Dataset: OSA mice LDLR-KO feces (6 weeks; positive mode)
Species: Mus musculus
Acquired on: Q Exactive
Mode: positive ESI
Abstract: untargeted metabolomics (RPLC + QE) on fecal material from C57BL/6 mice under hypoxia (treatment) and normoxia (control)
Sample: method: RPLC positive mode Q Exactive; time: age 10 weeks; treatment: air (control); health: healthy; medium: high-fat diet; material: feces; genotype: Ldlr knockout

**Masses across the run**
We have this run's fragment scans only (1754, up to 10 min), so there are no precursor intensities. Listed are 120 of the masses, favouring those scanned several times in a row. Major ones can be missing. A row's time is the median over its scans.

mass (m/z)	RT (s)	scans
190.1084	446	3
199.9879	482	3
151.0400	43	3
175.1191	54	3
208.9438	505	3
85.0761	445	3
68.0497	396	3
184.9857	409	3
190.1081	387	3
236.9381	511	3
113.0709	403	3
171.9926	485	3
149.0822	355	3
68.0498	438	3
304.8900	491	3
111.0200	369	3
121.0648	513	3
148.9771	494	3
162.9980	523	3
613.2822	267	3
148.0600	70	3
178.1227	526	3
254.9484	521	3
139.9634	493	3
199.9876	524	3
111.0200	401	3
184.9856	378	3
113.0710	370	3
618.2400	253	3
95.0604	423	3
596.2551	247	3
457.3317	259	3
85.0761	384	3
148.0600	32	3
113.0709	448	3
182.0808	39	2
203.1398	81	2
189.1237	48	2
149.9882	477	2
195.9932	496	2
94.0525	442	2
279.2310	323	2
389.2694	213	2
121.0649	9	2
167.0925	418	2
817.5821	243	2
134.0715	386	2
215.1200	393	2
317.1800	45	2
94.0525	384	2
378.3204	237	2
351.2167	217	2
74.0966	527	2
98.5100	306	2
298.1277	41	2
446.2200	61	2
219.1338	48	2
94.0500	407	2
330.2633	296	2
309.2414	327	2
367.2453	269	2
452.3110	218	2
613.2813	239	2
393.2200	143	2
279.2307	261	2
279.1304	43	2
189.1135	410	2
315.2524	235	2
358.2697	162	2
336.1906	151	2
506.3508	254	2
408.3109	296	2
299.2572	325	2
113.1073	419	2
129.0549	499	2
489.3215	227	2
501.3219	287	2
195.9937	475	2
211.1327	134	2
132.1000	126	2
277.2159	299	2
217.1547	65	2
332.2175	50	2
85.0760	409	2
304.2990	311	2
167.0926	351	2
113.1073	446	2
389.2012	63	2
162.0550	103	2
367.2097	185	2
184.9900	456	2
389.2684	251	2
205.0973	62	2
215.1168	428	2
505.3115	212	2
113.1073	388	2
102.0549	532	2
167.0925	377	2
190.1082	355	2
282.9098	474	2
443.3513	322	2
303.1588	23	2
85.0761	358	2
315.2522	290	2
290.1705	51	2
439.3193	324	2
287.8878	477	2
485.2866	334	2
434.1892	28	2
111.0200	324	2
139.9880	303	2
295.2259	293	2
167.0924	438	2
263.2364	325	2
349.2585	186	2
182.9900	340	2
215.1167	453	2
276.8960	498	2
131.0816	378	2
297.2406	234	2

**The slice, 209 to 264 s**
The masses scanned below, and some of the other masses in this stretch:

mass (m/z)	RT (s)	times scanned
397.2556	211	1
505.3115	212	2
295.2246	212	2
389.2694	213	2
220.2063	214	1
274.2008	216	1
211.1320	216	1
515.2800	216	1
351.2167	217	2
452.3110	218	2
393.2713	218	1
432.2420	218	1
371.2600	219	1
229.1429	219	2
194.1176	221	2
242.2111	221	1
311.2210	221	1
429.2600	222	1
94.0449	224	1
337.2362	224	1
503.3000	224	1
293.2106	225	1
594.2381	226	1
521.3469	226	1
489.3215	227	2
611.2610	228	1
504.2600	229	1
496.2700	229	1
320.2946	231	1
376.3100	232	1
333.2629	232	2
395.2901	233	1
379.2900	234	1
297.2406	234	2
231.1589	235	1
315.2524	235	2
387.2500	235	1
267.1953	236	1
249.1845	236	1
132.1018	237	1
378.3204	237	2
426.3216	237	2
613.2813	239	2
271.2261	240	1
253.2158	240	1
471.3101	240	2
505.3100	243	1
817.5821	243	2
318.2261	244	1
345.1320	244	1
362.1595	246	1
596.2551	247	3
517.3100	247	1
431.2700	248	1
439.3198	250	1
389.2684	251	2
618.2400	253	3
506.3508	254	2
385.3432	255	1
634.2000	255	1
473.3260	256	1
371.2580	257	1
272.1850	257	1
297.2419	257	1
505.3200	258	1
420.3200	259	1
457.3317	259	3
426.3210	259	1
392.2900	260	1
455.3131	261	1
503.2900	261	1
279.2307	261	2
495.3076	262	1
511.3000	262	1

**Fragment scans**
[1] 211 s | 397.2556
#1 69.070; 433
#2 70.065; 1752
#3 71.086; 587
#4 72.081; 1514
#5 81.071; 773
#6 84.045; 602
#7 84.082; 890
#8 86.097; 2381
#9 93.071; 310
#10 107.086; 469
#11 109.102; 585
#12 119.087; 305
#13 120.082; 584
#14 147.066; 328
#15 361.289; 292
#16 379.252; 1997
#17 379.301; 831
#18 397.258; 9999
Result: Small ions: 119.087 C9H11+, 109.102 C8H13+, 107.086 C8H11+, 93.071 C7H9+, 86.097 C5H12N+, 84.082 C5H10N+, 84.045 C4H6NO+, 81.071 C6H9+, 72.081 C4H10N+, 71.086 C5H11+, 70.065 C4H8N+, 69.070 C5H9+.

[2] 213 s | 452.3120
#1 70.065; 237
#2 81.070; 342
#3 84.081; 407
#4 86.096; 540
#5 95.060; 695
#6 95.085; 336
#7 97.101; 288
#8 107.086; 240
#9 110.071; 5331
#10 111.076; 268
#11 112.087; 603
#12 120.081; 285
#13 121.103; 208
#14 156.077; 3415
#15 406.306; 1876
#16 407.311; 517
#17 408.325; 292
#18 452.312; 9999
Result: C24H42N3O5+; most likely C24H41N3O5 as [M+H]+. No structure assigned. Likely class: Carboxylic acids and derivatives.
Assigned peaks:
- m/z 452.312 C24H42N3O5+ precursor
- m/z 408.325 C23H42N3O3+ loss of CO2
- m/z 406.306 C23H40N3O3+ loss of CH2O2
- m/z 156.077 C6H10N3O2+
- m/z 120.081 C8H10N+
- m/z 112.087 C5H10N3+
- m/z 110.071 C5H8N3+
- m/z 107.086 C8H11+
- m/z 97.101 C7H13+
- m/z 95.085 C7H11+
- m/z 95.060 C5H7N2+
- m/z 86.096 C5H12N+
- m/z 84.081 C5H10N+
- m/z 81.070 C6H9+
- m/z 70.065 C4H8N+
Structure candidates for C24H41N3O5 [M+H]+, most likely first:
- O=C(O)CCCCCCCCCCCCCCCCC(=O)NC(Cc1cnc[nH]1)C(=O)O (in silico) 0.12
- O=C(CCCCCCCC1OC1CCCCCCCCO)NC(Cc1cnc[nH]1)C(=O)O (in silico) 0.04
- something else 0.84

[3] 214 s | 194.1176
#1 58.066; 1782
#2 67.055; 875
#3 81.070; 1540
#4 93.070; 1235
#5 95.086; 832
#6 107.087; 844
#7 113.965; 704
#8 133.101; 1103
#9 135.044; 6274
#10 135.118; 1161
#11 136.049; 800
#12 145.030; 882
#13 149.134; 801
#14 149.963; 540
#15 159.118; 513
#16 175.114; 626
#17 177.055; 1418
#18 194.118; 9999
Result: The ion is C11H16NO2+.
Assigned peaks:
- m/z 194.118 C11H16NO2+ precursor
- m/z 135.044 C8H7O2+ loss of C3H9N
- m/z 133.101 C10H13+ loss of CH3NO2
- m/z 107.087 C8H11+ loss of C3H5NO2
- m/z 95.086 C7H11+ loss of C4H5NO2
- m/z 93.070 C7H9+
- m/z 81.070 C6H9+
- m/z 67.055 C5H7+
- m/z 58.066 C3H8N+

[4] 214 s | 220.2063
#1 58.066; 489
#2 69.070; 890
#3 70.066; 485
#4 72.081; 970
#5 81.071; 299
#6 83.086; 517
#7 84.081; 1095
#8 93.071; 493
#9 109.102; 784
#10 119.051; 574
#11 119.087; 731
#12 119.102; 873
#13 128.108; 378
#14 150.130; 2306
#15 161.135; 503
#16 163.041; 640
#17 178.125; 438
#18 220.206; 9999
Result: The ion is C15H26N+. This scan alone may not settle the call.

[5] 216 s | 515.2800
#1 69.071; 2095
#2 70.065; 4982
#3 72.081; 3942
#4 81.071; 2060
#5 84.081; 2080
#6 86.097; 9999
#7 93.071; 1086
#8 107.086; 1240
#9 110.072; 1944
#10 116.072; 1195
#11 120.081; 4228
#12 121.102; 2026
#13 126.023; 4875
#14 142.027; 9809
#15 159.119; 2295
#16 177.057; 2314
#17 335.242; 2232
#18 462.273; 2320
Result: Small ions: 121.102 C9H13+, 120.081 C8H10N+, 116.072 C5H10NO2+, 107.086 C8H11+, 93.071 C7H9+, 86.097 C5H12N+, 84.081 C5H10N+, 81.071 C6H9+, 72.081 C4H10N+, 70.065 C4H8N+, 69.071 C5H9+.

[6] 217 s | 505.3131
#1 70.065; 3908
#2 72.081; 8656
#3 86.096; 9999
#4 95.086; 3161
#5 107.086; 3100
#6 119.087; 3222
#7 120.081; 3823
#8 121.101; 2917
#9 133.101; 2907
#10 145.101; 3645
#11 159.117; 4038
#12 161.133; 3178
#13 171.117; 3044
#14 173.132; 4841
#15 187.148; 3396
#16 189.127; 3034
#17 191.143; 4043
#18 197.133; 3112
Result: Ion C28H40F3N4O+; neutral C28H39F3N4O, RDBE 10; structure open.
Assigned peaks:
- m/z 191.143 C13H19O+
- m/z 189.127 C13H17O+
- m/z 95.086 C7H11+
- m/z 86.096 C5H12N+
- m/z 72.081 C4H10N+
- m/z 70.065 C4H8N+

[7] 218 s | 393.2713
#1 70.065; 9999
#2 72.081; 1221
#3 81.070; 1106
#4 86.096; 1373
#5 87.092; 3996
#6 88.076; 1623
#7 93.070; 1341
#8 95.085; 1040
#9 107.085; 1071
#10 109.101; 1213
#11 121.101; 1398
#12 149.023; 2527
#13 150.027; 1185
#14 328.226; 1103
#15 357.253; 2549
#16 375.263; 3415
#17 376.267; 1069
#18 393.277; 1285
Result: C22H37N2O4+; most likely C22H36N2O4 as [M+H]+. No structure assigned.
Assigned peaks:
- m/z 393.277 C22H37N2O4+ precursor
- m/z 375.263 C22H35N2O3+ loss of H2O
- m/z 357.253 C22H33N2O2+ loss of 2 H2O
- m/z 328.226 C21H30NO2+
- m/z 149.023 C8H5O3+
- m/z 121.101 C9H13+
- m/z 109.101 C8H13+
- m/z 107.085 C8H11+
- m/z 95.085 C7H11+
- m/z 93.070 C7H9+
- m/z 88.076 C4H10NO+
- m/z 87.092 C4H11N2+
- m/z 86.096 C5H12N+
- m/z 81.070 C6H9+
- m/z 72.081 C4H10N+
- m/z 70.065 C4H8N+

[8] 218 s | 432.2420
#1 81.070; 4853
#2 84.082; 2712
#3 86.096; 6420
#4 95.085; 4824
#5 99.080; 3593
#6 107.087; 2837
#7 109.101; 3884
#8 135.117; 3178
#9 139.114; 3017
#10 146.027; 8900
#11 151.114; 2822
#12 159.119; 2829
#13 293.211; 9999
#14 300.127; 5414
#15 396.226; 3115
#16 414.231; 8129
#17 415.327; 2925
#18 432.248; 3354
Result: C21H38NO6S+; most likely C21H37NO6S as [M+H]+. No structure assigned.
Assigned peaks:
- m/z 414.231 C21H36NO5S+ loss of H2O
- m/z 300.127 C14H22NO4S+
- m/z 293.211 C18H29O3+
- m/z 146.027 C5H8NO2S+
- m/z 135.117 C10H15+
- m/z 109.101 C8H13+
- m/z 107.087 C8H11+
- m/z 99.080 C6H11O+
- m/z 95.085 C7H11+
- m/z 86.096 C5H12N+
- m/z 84.082 C5H10N+
- m/z 81.070 C6H9+

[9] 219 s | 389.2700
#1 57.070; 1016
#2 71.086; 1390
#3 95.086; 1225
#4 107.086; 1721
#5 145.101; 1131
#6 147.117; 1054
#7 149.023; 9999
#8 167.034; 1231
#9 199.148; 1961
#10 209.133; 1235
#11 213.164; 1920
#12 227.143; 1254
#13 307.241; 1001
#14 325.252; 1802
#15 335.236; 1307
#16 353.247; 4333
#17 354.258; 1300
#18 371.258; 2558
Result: The ion is C24H37O4+.
Assigned peaks:
- m/z 371.258 C24H35O3+ loss of H2O
- m/z 353.247 C24H33O2+ loss of 2 H2O
- m/z 335.236 C24H31O+ loss of 3 H2O
- m/z 325.252 C23H33O+ loss of CH2O2 + H2O
- m/z 307.241 C23H31+
- m/z 227.143 C16H19O+
- m/z 213.164 C16H21+
- m/z 209.133 C16H17+
- m/z 199.148 C15H19+
- m/z 167.034 C8H7O4+
- m/z 149.023 C8H5O3+
- m/z 147.117 C11H15+
- m/z 145.101 C11H13+
- m/z 107.086 C8H11+
- m/z 95.086 C7H11+
- m/z 71.086 C5H11+
- m/z 57.070 C4H9+

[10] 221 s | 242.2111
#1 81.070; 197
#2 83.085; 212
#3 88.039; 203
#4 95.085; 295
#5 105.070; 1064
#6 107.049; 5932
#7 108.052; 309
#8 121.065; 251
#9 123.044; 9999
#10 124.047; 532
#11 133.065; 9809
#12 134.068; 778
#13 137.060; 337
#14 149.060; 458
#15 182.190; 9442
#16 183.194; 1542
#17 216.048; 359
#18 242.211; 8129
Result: C14H28NO2+; most likely C14H27NO2 as [M+H]+. No structure assigned.

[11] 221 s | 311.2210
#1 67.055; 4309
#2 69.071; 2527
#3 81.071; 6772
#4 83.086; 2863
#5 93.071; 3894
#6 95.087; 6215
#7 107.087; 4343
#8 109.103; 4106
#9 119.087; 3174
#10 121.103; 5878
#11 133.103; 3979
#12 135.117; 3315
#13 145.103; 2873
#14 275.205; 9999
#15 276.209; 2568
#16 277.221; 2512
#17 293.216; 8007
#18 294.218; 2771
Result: Level 4: C18H31O4+.
Assigned peaks:
- m/z 135.117 C10H15+
- m/z 109.103 C8H13+
- m/z 107.087 C8H11+
- m/z 95.087 C7H11+
- m/z 93.071 C7H9+
- m/z 83.086 C6H11+
- m/z 81.071 C6H9+
- m/z 69.071 C5H9+
- m/z 67.055 C5H7+

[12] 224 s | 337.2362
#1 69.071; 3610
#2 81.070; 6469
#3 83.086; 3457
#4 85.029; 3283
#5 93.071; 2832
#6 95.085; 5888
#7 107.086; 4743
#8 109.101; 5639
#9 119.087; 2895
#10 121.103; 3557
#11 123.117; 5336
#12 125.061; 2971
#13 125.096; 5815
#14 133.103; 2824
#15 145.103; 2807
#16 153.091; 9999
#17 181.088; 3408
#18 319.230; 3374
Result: Small ions: 123.117 C9H15+, 109.101 C8H13+, 107.086 C8H11+, 95.085 C7H11+, 93.071 C7H9+, 85.029 C4H5O2+, 83.086 C6H11+, 81.070 C6H9+, 69.071 C5H9+.

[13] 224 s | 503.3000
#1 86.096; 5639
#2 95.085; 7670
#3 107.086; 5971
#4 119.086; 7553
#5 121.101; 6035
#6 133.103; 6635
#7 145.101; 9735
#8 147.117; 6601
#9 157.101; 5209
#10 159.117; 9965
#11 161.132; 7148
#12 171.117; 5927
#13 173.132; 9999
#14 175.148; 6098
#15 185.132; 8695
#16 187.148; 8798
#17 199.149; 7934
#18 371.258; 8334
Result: Mass differences fit C5H8O4 to 371.258. Small ions: 161.132 C12H17+, 159.117 C12H15+, 157.101 C12H13+, 147.117 C11H15+, 145.101 C11H13+, 121.101 C9H13+, 119.086 C9H11+, 107.086 C8H11+, 95.085 C7H11+, 86.096 C5H12N+.

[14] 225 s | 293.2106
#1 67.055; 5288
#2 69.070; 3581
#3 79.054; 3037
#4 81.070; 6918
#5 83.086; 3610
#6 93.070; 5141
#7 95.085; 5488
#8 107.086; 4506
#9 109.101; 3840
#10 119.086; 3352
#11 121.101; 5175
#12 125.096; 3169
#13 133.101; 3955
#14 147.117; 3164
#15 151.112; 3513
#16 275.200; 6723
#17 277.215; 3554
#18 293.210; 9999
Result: The ion is C18H29O3+. Likely class: Fatty Acyls.
Assigned peaks:
- m/z 293.210 C18H29O3+ precursor
- m/z 275.200 C18H27O2+ loss of H2O
- m/z 151.112 C10H15O+
- m/z 147.117 C11H15+
- m/z 133.101 C10H13+
- m/z 125.096 C8H13O+
- m/z 121.101 C9H13+
- m/z 119.086 C9H11+
- m/z 109.101 C8H13+
- m/z 107.086 C8H11+
- m/z 95.085 C7H11+
- m/z 93.070 C7H9+
- m/z 83.086 C6H11+
- m/z 81.070 C6H9+
- m/z 79.054 C6H7+
- m/z 69.070 C5H9+
- m/z 67.055 C5H7+

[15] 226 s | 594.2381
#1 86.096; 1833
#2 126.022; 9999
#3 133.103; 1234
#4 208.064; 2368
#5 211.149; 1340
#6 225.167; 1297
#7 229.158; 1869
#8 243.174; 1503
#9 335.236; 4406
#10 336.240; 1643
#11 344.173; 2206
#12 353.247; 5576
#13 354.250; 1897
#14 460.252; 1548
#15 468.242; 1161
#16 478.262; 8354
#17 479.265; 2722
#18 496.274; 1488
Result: C26H44NO10S2+; most likely C26H43NO10S2 as [M+H]+. No structure assigned. Likely class: Steroids and steroid derivatives.
Assigned peaks:
- m/z 496.274 C26H42NO6S+ loss of H2O4S
- m/z 353.247 C24H33O2+
- m/z 335.236 C24H31O+
- m/z 243.174 C17H23O+
- m/z 229.158 C16H21O+
- m/z 225.167 C14H25S+
- m/z 211.149 C16H19+
- m/z 208.064 C7H14NO4S+
- m/z 126.022 C2H8NO3S+
- m/z 86.096 C5H12N+

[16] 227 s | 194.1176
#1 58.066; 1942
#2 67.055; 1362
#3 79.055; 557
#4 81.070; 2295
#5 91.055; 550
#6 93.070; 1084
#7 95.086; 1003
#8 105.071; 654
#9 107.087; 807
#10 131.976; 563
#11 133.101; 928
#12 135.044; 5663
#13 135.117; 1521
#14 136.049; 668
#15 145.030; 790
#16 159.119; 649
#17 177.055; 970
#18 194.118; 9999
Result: The ion is C11H16NO2+.
Assigned peaks:
- m/z 194.118 C11H16NO2+ precursor
- m/z 135.117 C10H15+ loss of CHNO2
- m/z 135.044 C8H7O2+ loss of C3H9N
- m/z 133.101 C10H13+ loss of CH3NO2
- m/z 107.087 C8H11+ loss of C3H5NO2
- m/z 105.071 C8H9+ loss of C3H7NO2
- m/z 95.086 C7H11+ loss of C4H5NO2
- m/z 93.070 C7H9+
- m/z 91.055 C7H7+
- m/z 81.070 C6H9+
- m/z 79.055 C6H7+
- m/z 67.055 C5H7+
- m/z 58.066 C3H8N+

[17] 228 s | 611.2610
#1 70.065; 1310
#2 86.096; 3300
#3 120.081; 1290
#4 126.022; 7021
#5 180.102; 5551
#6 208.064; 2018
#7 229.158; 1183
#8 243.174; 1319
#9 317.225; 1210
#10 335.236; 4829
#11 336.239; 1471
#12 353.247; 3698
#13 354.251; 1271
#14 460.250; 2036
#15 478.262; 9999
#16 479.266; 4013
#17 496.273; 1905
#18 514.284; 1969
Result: Elutes with scan 15, and together they fit one molecule, C26H43NO10S2, as [M+H]+ there and [M+NH4]+ here. From this scan alone: Small ions: 120.081 C8H10N+, 86.096 C5H12N+, 70.065 C4H8N+.

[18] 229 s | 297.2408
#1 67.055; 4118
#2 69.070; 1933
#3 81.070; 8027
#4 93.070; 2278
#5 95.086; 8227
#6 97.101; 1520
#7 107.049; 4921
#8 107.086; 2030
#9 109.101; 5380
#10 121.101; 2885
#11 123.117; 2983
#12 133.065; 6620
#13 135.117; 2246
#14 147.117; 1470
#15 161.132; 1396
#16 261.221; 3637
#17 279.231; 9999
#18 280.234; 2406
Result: The ion is C18H33O3+.
Assigned peaks:
- m/z 279.231 C18H31O2+ loss of H2O
- m/z 261.221 C18H29O+ loss of 2 H2O
- m/z 161.132 C12H17+
- m/z 147.117 C11H15+
- m/z 135.117 C10H15+
- m/z 133.065 C9H9O+
- m/z 123.117 C9H15+
- m/z 121.101 C9H13+
- m/z 109.101 C8H13+
- m/z 107.086 C8H11+
- m/z 107.049 C7H7O+
- m/z 97.101 C7H13+
- m/z 95.086 C7H11+
- m/z 93.070 C7H9+
- m/z 81.070 C6H9+
- m/z 69.070 C5H9+
- m/z 67.055 C5H7+

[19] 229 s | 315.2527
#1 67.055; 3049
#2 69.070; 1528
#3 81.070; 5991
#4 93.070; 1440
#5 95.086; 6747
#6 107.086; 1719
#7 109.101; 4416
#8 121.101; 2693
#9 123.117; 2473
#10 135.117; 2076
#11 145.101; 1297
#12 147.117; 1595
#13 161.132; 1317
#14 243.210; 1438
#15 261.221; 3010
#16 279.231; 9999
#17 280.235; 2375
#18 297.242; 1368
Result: C18H35O4+; most likely C18H34O4 as [M+H]+. No structure assigned.
Assigned peaks:
- m/z 297.242 C18H33O3+ loss of H2O
- m/z 279.231 C18H31O2+ loss of 2 H2O
- m/z 261.221 C18H29O+ loss of 3 H2O
- m/z 243.210 C18H27+
- m/z 161.132 C12H17+
- m/z 147.117 C11H15+
- m/z 145.101 C11H13+
- m/z 135.117 C10H15+
- m/z 123.117 C9H15+
- m/z 121.101 C9H13+
- m/z 109.101 C8H13+
- m/z 107.086 C8H11+
- m/z 95.086 C7H11+
- m/z 93.070 C7H9+
- m/z 81.070 C6H9+
- m/z 69.070 C5H9+
- m/z 67.055 C5H7+
Structure candidates for C18H34O4 [M+H]+, most likely first:
- 18-hydroxy-(9,10)-epoxy-octadecanoate, O=C(O)CCCCCCCC1OC1CCCCCCCCO 0.10
- something else 0.90

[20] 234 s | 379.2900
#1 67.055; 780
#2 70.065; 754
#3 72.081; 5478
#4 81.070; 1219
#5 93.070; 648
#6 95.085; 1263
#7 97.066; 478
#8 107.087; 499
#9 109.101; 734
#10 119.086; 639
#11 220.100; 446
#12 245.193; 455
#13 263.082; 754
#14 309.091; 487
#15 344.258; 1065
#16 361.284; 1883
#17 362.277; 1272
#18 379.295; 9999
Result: Small ions: 119.086 C9H11+, 109.101 C8H13+, 107.087 C8H11+, 95.085 C7H11+, 93.070 C7H9+, 81.070 C6H9+, 72.081 C4H10N+, 70.065 C4H8N+, 67.055 C5H7+.

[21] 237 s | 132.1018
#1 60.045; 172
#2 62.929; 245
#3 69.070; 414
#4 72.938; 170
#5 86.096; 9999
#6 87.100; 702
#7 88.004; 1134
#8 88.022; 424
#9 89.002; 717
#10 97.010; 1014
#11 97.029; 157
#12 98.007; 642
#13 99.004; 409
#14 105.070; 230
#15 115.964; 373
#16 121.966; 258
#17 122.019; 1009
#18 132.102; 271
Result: C6H14NO2+; most likely C6H13NO2 as [M+H]+. No structure assigned.
Assigned peaks:
- m/z 132.102 C6H14NO2+ precursor
- m/z 86.096 C5H12N+ loss of CH2O2
- m/z 69.070 C5H9+ loss of CH5NO2
Structure candidates for C6H13NO2 [M+H]+, most likely first:
- Leucine, CC(C)CC(N)C(=O)O 0.13
- Isoleucine, CCC(C)C(N)C(=O)O 0.06
- Norleucine, CCCCC(N)C(=O)O 0.04
- something else 0.77

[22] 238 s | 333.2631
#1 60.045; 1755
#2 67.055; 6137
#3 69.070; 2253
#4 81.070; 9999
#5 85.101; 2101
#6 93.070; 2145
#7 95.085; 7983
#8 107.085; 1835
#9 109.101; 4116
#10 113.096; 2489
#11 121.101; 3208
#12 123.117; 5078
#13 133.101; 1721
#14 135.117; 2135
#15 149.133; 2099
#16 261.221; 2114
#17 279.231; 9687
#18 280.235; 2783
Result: C18H37O5+; most likely C18H36O5 as [M+H]+. No structure assigned. Likely class: Fatty Acyls.
Assigned peaks:
- m/z 279.231 C18H31O2+ loss of 3 H2O
- m/z 261.221 C18H29O+
- m/z 149.133 C11H17+
- m/z 135.117 C10H15+
- m/z 133.101 C10H13+
- m/z 123.117 C9H15+
- m/z 121.101 C9H13+
- m/z 113.096 C7H13O+
- m/z 109.101 C8H13+
- m/z 107.085 C8H11+
- m/z 95.085 C7H11+
- m/z 93.070 C7H9+
- m/z 85.101 C6H13+
- m/z 81.070 C6H9+
- m/z 69.070 C5H9+
- m/z 67.055 C5H7+
Structure candidates for C18H36O5 [M+H]+, most likely first:
- CCCCCC(O)C(O)CC(O)CCCCCCCCC(=O)O (in silico) 0.05
- 9,10,13-trihydroxystearic acid, CCCCCC(O)CCC(O)C(O)CCCCCCCC(=O)O 0.04
- 9,12,13-trihydroxyoctadecanoic acid, CCCCCC(O)C(O)CCC(O)CCCCCCCC(=O)O (in silico) 0.03
- something else 0.88

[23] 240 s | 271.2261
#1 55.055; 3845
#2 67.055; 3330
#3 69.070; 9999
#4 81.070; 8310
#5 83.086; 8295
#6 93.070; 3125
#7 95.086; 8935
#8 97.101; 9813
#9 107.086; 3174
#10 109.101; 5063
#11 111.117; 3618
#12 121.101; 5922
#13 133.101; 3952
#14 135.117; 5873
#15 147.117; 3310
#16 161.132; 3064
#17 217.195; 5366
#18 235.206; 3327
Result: The ion is C16H31O3+. Likely class: Fatty Acyls.
Assigned peaks:
- m/z 235.206 C16H27O+ loss of 2 H2O
- m/z 217.195 C16H25+ loss of 3 H2O
- m/z 147.117 C11H15+
- m/z 135.117 C10H15+
- m/z 133.101 C10H13+
- m/z 121.101 C9H13+
- m/z 111.117 C8H15+
- m/z 109.101 C8H13+
- m/z 107.086 C8H11+
- m/z 97.101 C7H13+
- m/z 95.086 C7H11+
- m/z 93.070 C7H9+
- m/z 83.086 C6H11+
- m/z 81.070 C6H9+
- m/z 69.070 C5H9+
- m/z 67.055 C5H7+
- m/z 55.055 C4H7+

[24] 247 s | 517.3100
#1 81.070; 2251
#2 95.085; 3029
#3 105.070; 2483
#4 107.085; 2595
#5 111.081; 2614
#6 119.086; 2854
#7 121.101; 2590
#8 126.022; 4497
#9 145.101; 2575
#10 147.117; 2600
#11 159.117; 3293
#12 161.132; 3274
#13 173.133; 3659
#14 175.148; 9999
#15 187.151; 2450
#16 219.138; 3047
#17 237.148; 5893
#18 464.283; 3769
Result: Small ions: 173.133 C13H17+, 159.117 C12H15+, 147.117 C11H15+, 145.101 C11H13+, 121.101 C9H13+, 119.086 C9H11+, 107.085 C8H11+, 105.070 C8H9+, 95.085 C7H11+, 81.070 C6H9+. Formula candidates: C29H45N2O4S+ 0.11.

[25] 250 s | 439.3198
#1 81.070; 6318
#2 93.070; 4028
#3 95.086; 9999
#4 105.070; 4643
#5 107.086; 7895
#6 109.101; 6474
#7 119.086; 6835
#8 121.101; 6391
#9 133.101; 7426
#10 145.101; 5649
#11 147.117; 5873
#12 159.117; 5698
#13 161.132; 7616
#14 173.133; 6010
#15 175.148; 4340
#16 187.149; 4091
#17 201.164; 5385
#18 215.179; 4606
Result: Small ions: 173.133 C13H17+, 161.132 C12H17+, 159.117 C12H15+, 147.117 C11H15+, 145.101 C11H13+, 133.101 C10H13+, 121.101 C9H13+, 119.086 C9H11+, 109.101 C8H13+, 107.086 C8H11+, 105.070 C8H9+, 95.086 C7H11+, 93.070 C7H9+, 81.070 C6H9+.

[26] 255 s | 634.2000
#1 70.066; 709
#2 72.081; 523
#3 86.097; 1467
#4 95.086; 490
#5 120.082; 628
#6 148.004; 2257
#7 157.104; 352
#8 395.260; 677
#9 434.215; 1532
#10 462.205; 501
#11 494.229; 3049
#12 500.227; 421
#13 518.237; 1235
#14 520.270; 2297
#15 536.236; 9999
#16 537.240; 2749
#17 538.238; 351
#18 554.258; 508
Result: Small ions: 120.082 C8H10N+, 86.097 C5H12N+, 72.081 C4H10N+, 70.066 C4H8N+.

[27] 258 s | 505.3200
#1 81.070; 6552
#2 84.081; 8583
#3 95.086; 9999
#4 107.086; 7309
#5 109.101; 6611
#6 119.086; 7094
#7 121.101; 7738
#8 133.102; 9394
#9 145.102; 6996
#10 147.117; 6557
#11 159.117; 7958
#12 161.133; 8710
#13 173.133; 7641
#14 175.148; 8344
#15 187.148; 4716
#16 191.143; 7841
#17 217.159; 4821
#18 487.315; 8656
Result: Small ions: 173.133 C13H17+, 161.133 C12H17+, 159.117 C12H15+, 147.117 C11H15+, 145.102 C11H13+, 133.102 C10H13+, 121.101 C9H13+, 119.086 C9H11+, 109.101 C8H13+, 107.086 C8H11+, 95.086 C7H11+, 84.081 C5H10N+, 81.070 C6H9+.

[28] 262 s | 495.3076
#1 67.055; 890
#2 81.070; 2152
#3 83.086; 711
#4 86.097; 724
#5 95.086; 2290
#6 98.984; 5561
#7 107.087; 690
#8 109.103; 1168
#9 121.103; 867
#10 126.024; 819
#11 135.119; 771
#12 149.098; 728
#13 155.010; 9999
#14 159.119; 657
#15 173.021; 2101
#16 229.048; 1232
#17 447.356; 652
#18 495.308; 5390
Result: C24H48O8P+; most likely C24H47O8P as [M+H]+. No structure assigned.
Assigned peaks:
- m/z 495.308 C24H48O8P+ precursor
- m/z 173.021 C3H10O6P+
- m/z 155.010 C3H8O5P+
- m/z 109.103 C8H13+
- m/z 107.087 C8H11+
- m/z 98.984 H4O4P+
- m/z 95.086 C7H11+
- m/z 83.086 C6H11+
- m/z 81.070 C6H9+
- m/z 67.055 C5H7+

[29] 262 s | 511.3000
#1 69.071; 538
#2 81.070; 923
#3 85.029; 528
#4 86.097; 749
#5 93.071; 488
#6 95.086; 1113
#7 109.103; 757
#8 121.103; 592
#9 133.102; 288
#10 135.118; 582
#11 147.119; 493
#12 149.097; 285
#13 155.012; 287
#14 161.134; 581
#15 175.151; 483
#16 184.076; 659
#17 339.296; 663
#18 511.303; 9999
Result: Small ions: 149.097 C10H13O+, 133.102 C10H13+, 121.103 C9H13+, 109.103 C8H13+, 95.086 C7H11+, 93.071 C7H9+, 86.097 C5H12N+, 85.029 C4H5O2+, 81.070 C6H9+, 69.071 C5H9+.

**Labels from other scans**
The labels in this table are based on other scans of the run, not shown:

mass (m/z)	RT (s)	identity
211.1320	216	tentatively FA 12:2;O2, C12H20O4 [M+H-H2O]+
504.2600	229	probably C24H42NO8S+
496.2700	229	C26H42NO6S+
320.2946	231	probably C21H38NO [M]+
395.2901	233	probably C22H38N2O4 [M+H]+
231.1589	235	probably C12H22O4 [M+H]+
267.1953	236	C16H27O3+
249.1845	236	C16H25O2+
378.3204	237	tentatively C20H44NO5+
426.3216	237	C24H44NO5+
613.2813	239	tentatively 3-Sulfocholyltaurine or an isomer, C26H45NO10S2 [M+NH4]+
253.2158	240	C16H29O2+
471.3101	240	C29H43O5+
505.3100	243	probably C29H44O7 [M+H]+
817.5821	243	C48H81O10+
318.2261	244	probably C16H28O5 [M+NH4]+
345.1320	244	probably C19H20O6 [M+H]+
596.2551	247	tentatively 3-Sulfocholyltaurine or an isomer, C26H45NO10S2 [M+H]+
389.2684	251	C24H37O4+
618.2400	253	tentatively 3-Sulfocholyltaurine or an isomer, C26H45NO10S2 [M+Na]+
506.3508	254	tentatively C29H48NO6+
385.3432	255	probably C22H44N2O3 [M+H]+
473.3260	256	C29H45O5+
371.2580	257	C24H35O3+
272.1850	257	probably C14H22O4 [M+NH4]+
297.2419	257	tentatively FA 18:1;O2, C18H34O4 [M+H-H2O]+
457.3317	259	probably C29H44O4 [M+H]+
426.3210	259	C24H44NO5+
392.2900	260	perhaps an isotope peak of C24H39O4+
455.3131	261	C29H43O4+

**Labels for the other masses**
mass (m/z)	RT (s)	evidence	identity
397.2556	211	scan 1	unlabelled
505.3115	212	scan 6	C28H40F3N4O+
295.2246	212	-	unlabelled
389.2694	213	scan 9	C24H37O4+
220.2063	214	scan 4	probably C15H26N+
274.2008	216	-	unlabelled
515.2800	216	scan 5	unlabelled
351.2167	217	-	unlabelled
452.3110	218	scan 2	probably C24H41N3O5 [M+H]+
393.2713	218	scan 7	probably C22H36N2O4 [M+H]+
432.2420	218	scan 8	probably C21H37NO6S [M+H]+
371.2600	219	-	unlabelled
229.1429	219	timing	probably [M+H]+ of the molecule that gives 211.1320 (tentatively FA 12:2;O2)
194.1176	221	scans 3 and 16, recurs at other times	C11H16NO2+ (perhaps background, or a peak's tail)
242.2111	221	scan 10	probably C14H27NO2 [M+H]+
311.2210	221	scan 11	C18H31O4+
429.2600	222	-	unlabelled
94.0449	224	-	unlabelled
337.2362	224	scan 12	unlabelled
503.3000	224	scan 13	unlabelled
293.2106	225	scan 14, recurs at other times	C18H29O3+ (perhaps background, or a peak's tail)
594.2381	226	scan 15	probably C26H43NO10S2 [M+H]+
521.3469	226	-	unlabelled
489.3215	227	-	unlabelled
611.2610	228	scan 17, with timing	probably [M+NH4]+ of the molecule that gives 594.2381 (C26H43NO10S2)
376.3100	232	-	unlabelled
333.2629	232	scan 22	probably C18H36O5 [M+H]+
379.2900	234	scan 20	unlabelled
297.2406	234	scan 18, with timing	probably [M+H-2H2O]+ of the molecule that gives 333.2629 (C18H36O5)
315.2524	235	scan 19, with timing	probably [M+H-H2O]+ of the molecule that gives 333.2629 (C18H36O5)
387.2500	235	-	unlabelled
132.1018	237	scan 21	probably C6H13NO2 [M+H]+
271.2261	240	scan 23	C16H31O3+
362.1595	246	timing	probably [M+NH4]+ of the molecule that gives 345.1320 (C19H20O6)
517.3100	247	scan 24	unlabelled
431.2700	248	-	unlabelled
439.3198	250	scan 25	unlabelled
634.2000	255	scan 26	unlabelled
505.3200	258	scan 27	unlabelled
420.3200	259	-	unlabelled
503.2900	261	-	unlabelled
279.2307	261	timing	probably [M+H-2H2O]+ of the molecule that gives 297.2419 (tentatively FA 18:1;O2)
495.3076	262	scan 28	probably C24H47O8P [M+H]+
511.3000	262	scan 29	unlabelled

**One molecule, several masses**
- At 216 s, 2 masses probably come from one molecule, tentatively FA 12:2;O2 (C12H20O4): 211.1320 [M+H-H2O]+ and 229.1429 [M+H]+.
- At 226 s, 2 masses probably come from one molecule, C26H43NO10S2: 594.2381 [M+H]+ and 611.2610 [M+NH4]+.
- At 232 s, 3 masses probably come from one molecule, C18H36O5: 333.2629 [M+H]+, 315.2524 [M+H-H2O]+ and 297.2406 [M+H-2H2O]+.
- At 244 s, 2 masses probably come from one molecule, C19H20O6: 345.1320 [M+H]+ and 362.1595 [M+NH4]+.
- At 257 s, 2 masses probably come from one molecule, tentatively FA 18:1;O2 (C18H34O4): 297.2419 [M+H-H2O]+ and 279.2307 [M+H-2H2O]+.